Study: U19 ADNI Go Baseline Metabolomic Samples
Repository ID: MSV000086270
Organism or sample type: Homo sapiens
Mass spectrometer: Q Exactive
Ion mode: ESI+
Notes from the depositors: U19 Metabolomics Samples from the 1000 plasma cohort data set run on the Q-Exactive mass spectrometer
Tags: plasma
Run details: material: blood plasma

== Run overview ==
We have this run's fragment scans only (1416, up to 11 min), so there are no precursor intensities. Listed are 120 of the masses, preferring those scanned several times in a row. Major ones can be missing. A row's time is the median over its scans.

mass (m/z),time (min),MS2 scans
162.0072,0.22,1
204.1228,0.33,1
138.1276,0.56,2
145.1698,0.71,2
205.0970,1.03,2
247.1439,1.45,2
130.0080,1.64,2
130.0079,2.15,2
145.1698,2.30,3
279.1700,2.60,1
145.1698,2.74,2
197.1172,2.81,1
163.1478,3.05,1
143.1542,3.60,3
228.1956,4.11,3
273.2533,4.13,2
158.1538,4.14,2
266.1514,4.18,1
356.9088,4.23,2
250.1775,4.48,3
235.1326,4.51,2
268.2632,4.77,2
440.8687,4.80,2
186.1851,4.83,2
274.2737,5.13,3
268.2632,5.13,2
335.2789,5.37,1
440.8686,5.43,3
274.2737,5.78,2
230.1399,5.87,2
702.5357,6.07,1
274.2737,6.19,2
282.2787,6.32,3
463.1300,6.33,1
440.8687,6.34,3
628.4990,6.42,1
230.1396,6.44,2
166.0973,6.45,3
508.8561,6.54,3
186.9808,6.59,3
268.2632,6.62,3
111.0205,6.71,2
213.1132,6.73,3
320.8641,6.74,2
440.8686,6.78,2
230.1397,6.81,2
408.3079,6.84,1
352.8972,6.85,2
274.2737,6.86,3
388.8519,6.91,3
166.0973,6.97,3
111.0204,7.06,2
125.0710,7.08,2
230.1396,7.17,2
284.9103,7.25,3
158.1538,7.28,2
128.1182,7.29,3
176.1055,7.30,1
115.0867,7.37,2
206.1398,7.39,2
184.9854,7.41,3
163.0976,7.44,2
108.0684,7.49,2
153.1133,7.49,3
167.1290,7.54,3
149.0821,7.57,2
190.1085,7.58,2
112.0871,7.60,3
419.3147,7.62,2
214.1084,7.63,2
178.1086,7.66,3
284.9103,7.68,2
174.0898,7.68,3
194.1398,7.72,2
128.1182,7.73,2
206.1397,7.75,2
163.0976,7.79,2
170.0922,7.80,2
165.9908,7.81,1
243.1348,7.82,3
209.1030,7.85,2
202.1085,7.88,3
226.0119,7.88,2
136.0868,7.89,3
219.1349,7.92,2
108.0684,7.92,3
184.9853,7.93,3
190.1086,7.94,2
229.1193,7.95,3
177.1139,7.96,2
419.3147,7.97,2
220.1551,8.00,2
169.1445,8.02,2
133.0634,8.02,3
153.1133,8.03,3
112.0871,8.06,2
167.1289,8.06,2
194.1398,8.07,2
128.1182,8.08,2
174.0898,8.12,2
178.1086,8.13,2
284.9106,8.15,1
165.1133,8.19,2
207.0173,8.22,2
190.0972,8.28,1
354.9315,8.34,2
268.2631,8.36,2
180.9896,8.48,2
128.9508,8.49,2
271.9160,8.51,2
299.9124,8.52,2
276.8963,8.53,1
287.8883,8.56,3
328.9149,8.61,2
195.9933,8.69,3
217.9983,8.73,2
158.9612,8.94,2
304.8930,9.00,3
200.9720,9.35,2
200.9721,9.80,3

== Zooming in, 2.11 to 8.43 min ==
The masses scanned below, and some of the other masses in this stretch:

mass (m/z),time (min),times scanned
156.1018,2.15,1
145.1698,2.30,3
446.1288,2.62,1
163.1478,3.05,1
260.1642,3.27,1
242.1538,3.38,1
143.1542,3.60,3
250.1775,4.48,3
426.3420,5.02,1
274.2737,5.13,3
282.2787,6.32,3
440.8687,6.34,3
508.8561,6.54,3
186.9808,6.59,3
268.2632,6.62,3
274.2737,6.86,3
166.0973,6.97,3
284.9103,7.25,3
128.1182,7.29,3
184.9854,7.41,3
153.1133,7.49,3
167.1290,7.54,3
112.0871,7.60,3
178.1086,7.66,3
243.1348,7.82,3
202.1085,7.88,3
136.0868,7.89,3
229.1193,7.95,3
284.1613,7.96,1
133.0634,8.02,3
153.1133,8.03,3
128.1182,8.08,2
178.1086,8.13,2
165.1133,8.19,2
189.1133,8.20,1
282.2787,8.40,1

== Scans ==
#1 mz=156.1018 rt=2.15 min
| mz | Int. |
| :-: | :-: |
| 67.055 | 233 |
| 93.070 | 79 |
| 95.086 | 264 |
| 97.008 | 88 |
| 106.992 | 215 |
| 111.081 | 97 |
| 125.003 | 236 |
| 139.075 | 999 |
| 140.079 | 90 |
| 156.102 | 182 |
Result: Composition C8H14NO2+; not identified further.
Assigned peaks:
m/z 156.102 C8H14NO2+ (precursor)
m/z 139.075 C8H11O2+
m/z 111.081 C7H11O+
m/z 95.086 C7H11+
m/z 93.070 C7H9+
m/z 67.055 C5H7+

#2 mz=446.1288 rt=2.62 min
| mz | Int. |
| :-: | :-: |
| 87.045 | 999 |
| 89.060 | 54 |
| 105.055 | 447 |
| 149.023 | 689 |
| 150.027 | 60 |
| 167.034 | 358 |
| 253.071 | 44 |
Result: C18H24NO12+; most likely C18H20O12 as [M+NH4]+. No structure assigned.
Structure candidates for C18H20O12 [M+NH4]+, most likely first:
O=C(CCCOC(=O)c1ccccc1C(=O)O)OC1OC(C(=O)O)C(O)C(O)C1O (in silico): 12%
O=C(O)CCCOC(=O)c1ccccc1C(=O)OC1OC(C(=O)O)C(O)C(O)C1O (in silico): 4%
not listed: 84%
Assigned peaks:
m/z 253.071 C12H13O6+
m/z 167.034 C8H7O4+
m/z 149.023 C8H5O3+
m/z 105.055 C4H9O3+
m/z 89.060 C4H9O2+
m/z 87.045 C4H7O2+

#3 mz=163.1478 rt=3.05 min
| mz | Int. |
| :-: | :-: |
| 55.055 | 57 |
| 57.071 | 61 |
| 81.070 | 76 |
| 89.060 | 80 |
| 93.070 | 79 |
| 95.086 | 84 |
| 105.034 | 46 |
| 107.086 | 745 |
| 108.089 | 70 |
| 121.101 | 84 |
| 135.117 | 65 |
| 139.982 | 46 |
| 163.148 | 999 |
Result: Composition C12H19+; not identified further.
Assigned peaks:
m/z 163.148 C12H19+ (precursor)
m/z 135.117 C10H15+
m/z 121.101 C9H13+
m/z 107.086 C8H11+
m/z 95.086 C7H11+
m/z 93.070 C7H9+
m/z 81.070 C6H9+
m/z 57.071 C4H9+
m/z 55.055 C4H7+

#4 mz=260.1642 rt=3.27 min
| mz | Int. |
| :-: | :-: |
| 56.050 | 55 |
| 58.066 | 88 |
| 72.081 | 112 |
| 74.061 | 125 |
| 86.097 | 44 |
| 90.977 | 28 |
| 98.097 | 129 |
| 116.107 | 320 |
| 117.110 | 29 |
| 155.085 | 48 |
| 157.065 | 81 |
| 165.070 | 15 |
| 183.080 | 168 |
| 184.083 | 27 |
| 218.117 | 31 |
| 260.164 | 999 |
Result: C16H22NO2+; most likely C16H21NO2 as [M+H]+. No structure assigned.
Assigned peaks:
m/z 260.164 C16H22NO2+ (precursor)
m/z 218.117 C13H16NO2+
m/z 183.080 C13H11O+
m/z 165.070 C13H9+
m/z 157.065 C11H9O+
m/z 155.085 C12H11+
m/z 116.107 C6H14NO+
m/z 98.097 C6H12N+
m/z 86.097 C5H12N+
m/z 74.061 C3H8NO+
m/z 72.081 C4H10N+
m/z 58.066 C3H8N+
m/z 56.050 C3H6N+

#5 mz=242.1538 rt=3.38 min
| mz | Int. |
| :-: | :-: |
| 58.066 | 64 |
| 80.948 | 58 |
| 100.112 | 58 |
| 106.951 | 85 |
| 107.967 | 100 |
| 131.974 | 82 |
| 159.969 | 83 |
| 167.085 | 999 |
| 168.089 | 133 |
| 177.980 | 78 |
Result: Composition C16H20NO+; not identified further.
Assigned peaks:
m/z 167.085 C13H11+
m/z 100.112 C6H14N+
m/z 58.066 C3H8N+

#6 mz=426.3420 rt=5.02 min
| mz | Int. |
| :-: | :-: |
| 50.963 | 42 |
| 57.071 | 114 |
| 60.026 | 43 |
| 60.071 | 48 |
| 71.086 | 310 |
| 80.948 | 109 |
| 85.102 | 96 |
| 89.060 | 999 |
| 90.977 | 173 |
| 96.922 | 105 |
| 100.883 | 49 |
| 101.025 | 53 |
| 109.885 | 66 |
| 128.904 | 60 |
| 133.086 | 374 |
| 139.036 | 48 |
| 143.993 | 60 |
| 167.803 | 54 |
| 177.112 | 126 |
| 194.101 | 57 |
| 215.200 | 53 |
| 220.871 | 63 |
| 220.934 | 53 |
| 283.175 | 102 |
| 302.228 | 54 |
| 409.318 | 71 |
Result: C21H48NO7+; most likely C21H44O7 as [M+NH4]+. No structure assigned.
Structure candidates for C21H44O7 [M+NH4]+, most likely first:
CCCCCCCCCOCCOCCOCCOCCOCCOCCO: 50%
not listed: 50%
Assigned peaks:
m/z 283.175 C12H27O7+
m/z 215.200 C13H27O2+
m/z 177.112 C8H17O4+
m/z 133.086 C6H13O3+
m/z 89.060 C4H9O2+
m/z 85.102 C6H13+
m/z 71.086 C5H11+
m/z 57.071 C4H9+

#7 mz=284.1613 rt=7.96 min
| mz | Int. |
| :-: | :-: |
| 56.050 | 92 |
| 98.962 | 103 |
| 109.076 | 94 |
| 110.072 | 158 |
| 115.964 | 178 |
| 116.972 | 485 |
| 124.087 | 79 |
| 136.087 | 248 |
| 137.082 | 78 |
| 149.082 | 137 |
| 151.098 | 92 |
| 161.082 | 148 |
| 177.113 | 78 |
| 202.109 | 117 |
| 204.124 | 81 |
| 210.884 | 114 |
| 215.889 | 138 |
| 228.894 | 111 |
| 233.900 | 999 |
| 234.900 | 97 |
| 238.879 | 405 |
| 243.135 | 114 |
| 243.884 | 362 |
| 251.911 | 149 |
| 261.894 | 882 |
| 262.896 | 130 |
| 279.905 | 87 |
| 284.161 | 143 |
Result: By mass alone: 161.082 C8H9N4+, 151.098 C7H11N4+, 149.082 C7H9N4+, 137.082 C6H9N4+, 136.087 C7H10N3+, 124.087 C6H10N3+, 110.072 C5H8N3+, 109.076 C6H9N2+.

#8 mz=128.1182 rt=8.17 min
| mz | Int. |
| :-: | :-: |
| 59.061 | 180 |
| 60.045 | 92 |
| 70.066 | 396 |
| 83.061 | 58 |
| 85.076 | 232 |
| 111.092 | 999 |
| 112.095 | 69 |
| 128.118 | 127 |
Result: Composition C6H14N3+; not identified further.
Structure candidates for C6H13N3 [M+H]+, most likely first:
2-(2-methyl-4,5-dihydroimidazol-1-yl)ethanamine, CC1=NCCN1CCN: 10%
not listed: 90%
Assigned peaks:
m/z 128.118 C6H14N3+ (precursor)
m/z 111.092 C6H11N2+
m/z 85.076 C4H9N2+
m/z 83.061 C4H7N2+
m/z 70.066 C4H8N+
m/z 59.061 C2H7N2+

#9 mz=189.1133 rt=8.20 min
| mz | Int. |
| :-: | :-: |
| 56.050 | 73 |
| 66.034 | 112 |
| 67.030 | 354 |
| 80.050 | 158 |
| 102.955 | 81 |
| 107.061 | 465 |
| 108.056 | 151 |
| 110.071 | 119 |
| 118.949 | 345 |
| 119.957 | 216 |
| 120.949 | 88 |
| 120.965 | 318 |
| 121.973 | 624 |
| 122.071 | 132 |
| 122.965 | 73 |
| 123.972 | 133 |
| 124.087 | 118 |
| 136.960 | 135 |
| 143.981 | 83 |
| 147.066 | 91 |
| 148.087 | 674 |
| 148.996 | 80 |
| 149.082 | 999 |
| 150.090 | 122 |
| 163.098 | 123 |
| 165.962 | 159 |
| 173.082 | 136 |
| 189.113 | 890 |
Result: Composition C10H13N4+; not identified further. Another ion of the same compound would help confirm this.
Assigned peaks:
m/z 189.113 C10H13N4+ (precursor)
m/z 173.082 C9H9N4+
m/z 163.098 C8H11N4+
m/z 149.082 C7H9N4+
m/z 148.087 C8H10N3+
m/z 147.066 C7H7N4+
m/z 124.087 C6H10N3+
m/z 122.071 C6H8N3+
m/z 110.071 C5H8N3+
m/z 108.056 C5H6N3+
m/z 107.061 C6H7N2+
m/z 80.050 C5H6N+
m/z 67.030 C3H3N2+
m/z 66.034 C4H4N+
m/z 56.050 C3H6N+

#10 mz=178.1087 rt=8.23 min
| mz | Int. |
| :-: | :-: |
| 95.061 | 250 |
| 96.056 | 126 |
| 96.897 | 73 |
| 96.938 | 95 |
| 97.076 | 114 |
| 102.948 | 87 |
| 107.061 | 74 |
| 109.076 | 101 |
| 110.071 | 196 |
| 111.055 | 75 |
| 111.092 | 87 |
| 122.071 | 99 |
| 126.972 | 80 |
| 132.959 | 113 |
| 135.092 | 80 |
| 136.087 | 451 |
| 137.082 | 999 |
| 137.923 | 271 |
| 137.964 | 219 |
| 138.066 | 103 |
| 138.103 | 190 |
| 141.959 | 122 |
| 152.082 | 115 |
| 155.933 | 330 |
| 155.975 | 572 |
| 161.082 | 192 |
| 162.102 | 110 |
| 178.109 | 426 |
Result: Composition C8H12N5+; not identified further.
Assigned peaks:
m/z 178.109 C8H12N5+ (precursor)
m/z 161.082 C8H9N4+
m/z 138.103 C7H12N3+
m/z 137.082 C6H9N4+
m/z 136.087 C7H10N3+
m/z 122.071 C6H8N3+
m/z 111.092 C6H11N2+
m/z 110.071 C5H8N3+
m/z 109.076 C6H9N2+
m/z 107.061 C6H7N2+
m/z 97.076 C5H9N2+
m/z 96.056 C4H6N3+
m/z 95.061 C5H7N2+

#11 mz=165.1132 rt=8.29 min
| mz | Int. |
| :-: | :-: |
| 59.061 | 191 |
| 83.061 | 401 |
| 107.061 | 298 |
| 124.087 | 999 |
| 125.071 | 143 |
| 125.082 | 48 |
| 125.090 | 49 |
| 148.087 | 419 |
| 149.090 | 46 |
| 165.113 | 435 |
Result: Composition C8H13N4+; not identified further.
Assigned peaks:
m/z 165.113 C8H13N4+ (precursor)
m/z 148.087 C8H10N3+
m/z 125.082 C5H9N4+
m/z 124.087 C6H10N3+
m/z 107.061 C6H7N2+
m/z 83.061 C4H7N2+
m/z 59.061 C2H7N2+

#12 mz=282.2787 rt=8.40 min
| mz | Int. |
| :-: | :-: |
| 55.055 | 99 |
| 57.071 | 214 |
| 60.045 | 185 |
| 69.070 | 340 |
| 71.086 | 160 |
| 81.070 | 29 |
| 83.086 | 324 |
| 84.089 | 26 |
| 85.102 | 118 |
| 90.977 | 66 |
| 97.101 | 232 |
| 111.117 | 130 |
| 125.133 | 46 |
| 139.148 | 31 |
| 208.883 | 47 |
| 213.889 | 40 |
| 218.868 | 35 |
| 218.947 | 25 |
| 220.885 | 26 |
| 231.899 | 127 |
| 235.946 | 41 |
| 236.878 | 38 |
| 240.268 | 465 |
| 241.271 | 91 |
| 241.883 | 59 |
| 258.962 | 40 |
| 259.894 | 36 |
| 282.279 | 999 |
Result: Composition C18H36NO+; not identified further.
Structure candidates, most likely first:
CCCCCCC=CCCCCCCCCNC(C)=O as [M+H]+ (in silico): 9%
N-[(2S,3R)-3-hydroxyhexadecan-2-yl]acetamide, CCCCCCCCCCCCCC(O)C(C)NC(C)=O as [M+H-H2O]+: 3%
not listed: 88%
Assigned peaks:
m/z 282.279 C18H36NO+ (precursor)
m/z 240.268 C16H34N+
m/z 139.148 C10H19+
m/z 125.133 C9H17+
m/z 111.117 C8H15+
m/z 97.101 C7H13+
m/z 85.102 C6H13+
m/z 83.086 C6H11+
m/z 81.070 C6H9+
m/z 71.086 C5H11+
m/z 69.070 C5H9+
m/z 60.045 C2H6NO+
m/z 57.071 C4H9+
m/z 55.055 C4H7+

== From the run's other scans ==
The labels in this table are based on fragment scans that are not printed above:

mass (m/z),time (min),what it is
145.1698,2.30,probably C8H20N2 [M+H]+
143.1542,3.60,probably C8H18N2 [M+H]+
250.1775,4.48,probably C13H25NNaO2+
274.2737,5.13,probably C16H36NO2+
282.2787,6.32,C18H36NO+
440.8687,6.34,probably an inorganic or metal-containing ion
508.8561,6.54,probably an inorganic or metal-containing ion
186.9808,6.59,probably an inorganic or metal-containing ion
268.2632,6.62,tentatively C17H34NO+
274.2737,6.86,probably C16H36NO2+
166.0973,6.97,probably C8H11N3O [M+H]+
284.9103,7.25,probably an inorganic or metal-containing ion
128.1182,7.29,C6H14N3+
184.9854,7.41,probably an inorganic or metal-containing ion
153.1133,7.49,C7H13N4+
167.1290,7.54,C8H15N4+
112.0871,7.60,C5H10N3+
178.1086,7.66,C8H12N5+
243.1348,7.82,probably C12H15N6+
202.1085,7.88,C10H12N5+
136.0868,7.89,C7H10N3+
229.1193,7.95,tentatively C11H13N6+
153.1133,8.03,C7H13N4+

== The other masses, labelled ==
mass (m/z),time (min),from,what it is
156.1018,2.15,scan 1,C8H14NO2+
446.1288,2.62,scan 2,probably C18H20O12 [M+NH4]+
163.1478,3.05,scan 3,C12H19+
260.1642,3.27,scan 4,probably C16H21NO2 [M+H]+
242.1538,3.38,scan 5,C16H20NO+
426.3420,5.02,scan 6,probably C21H44O7 [M+NH4]+
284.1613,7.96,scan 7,no label
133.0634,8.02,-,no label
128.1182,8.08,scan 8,C6H14N3+
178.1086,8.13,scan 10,C8H12N5+
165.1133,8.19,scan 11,C8H13N4+
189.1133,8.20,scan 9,probably C10H13N4+
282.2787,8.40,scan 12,C18H36NO+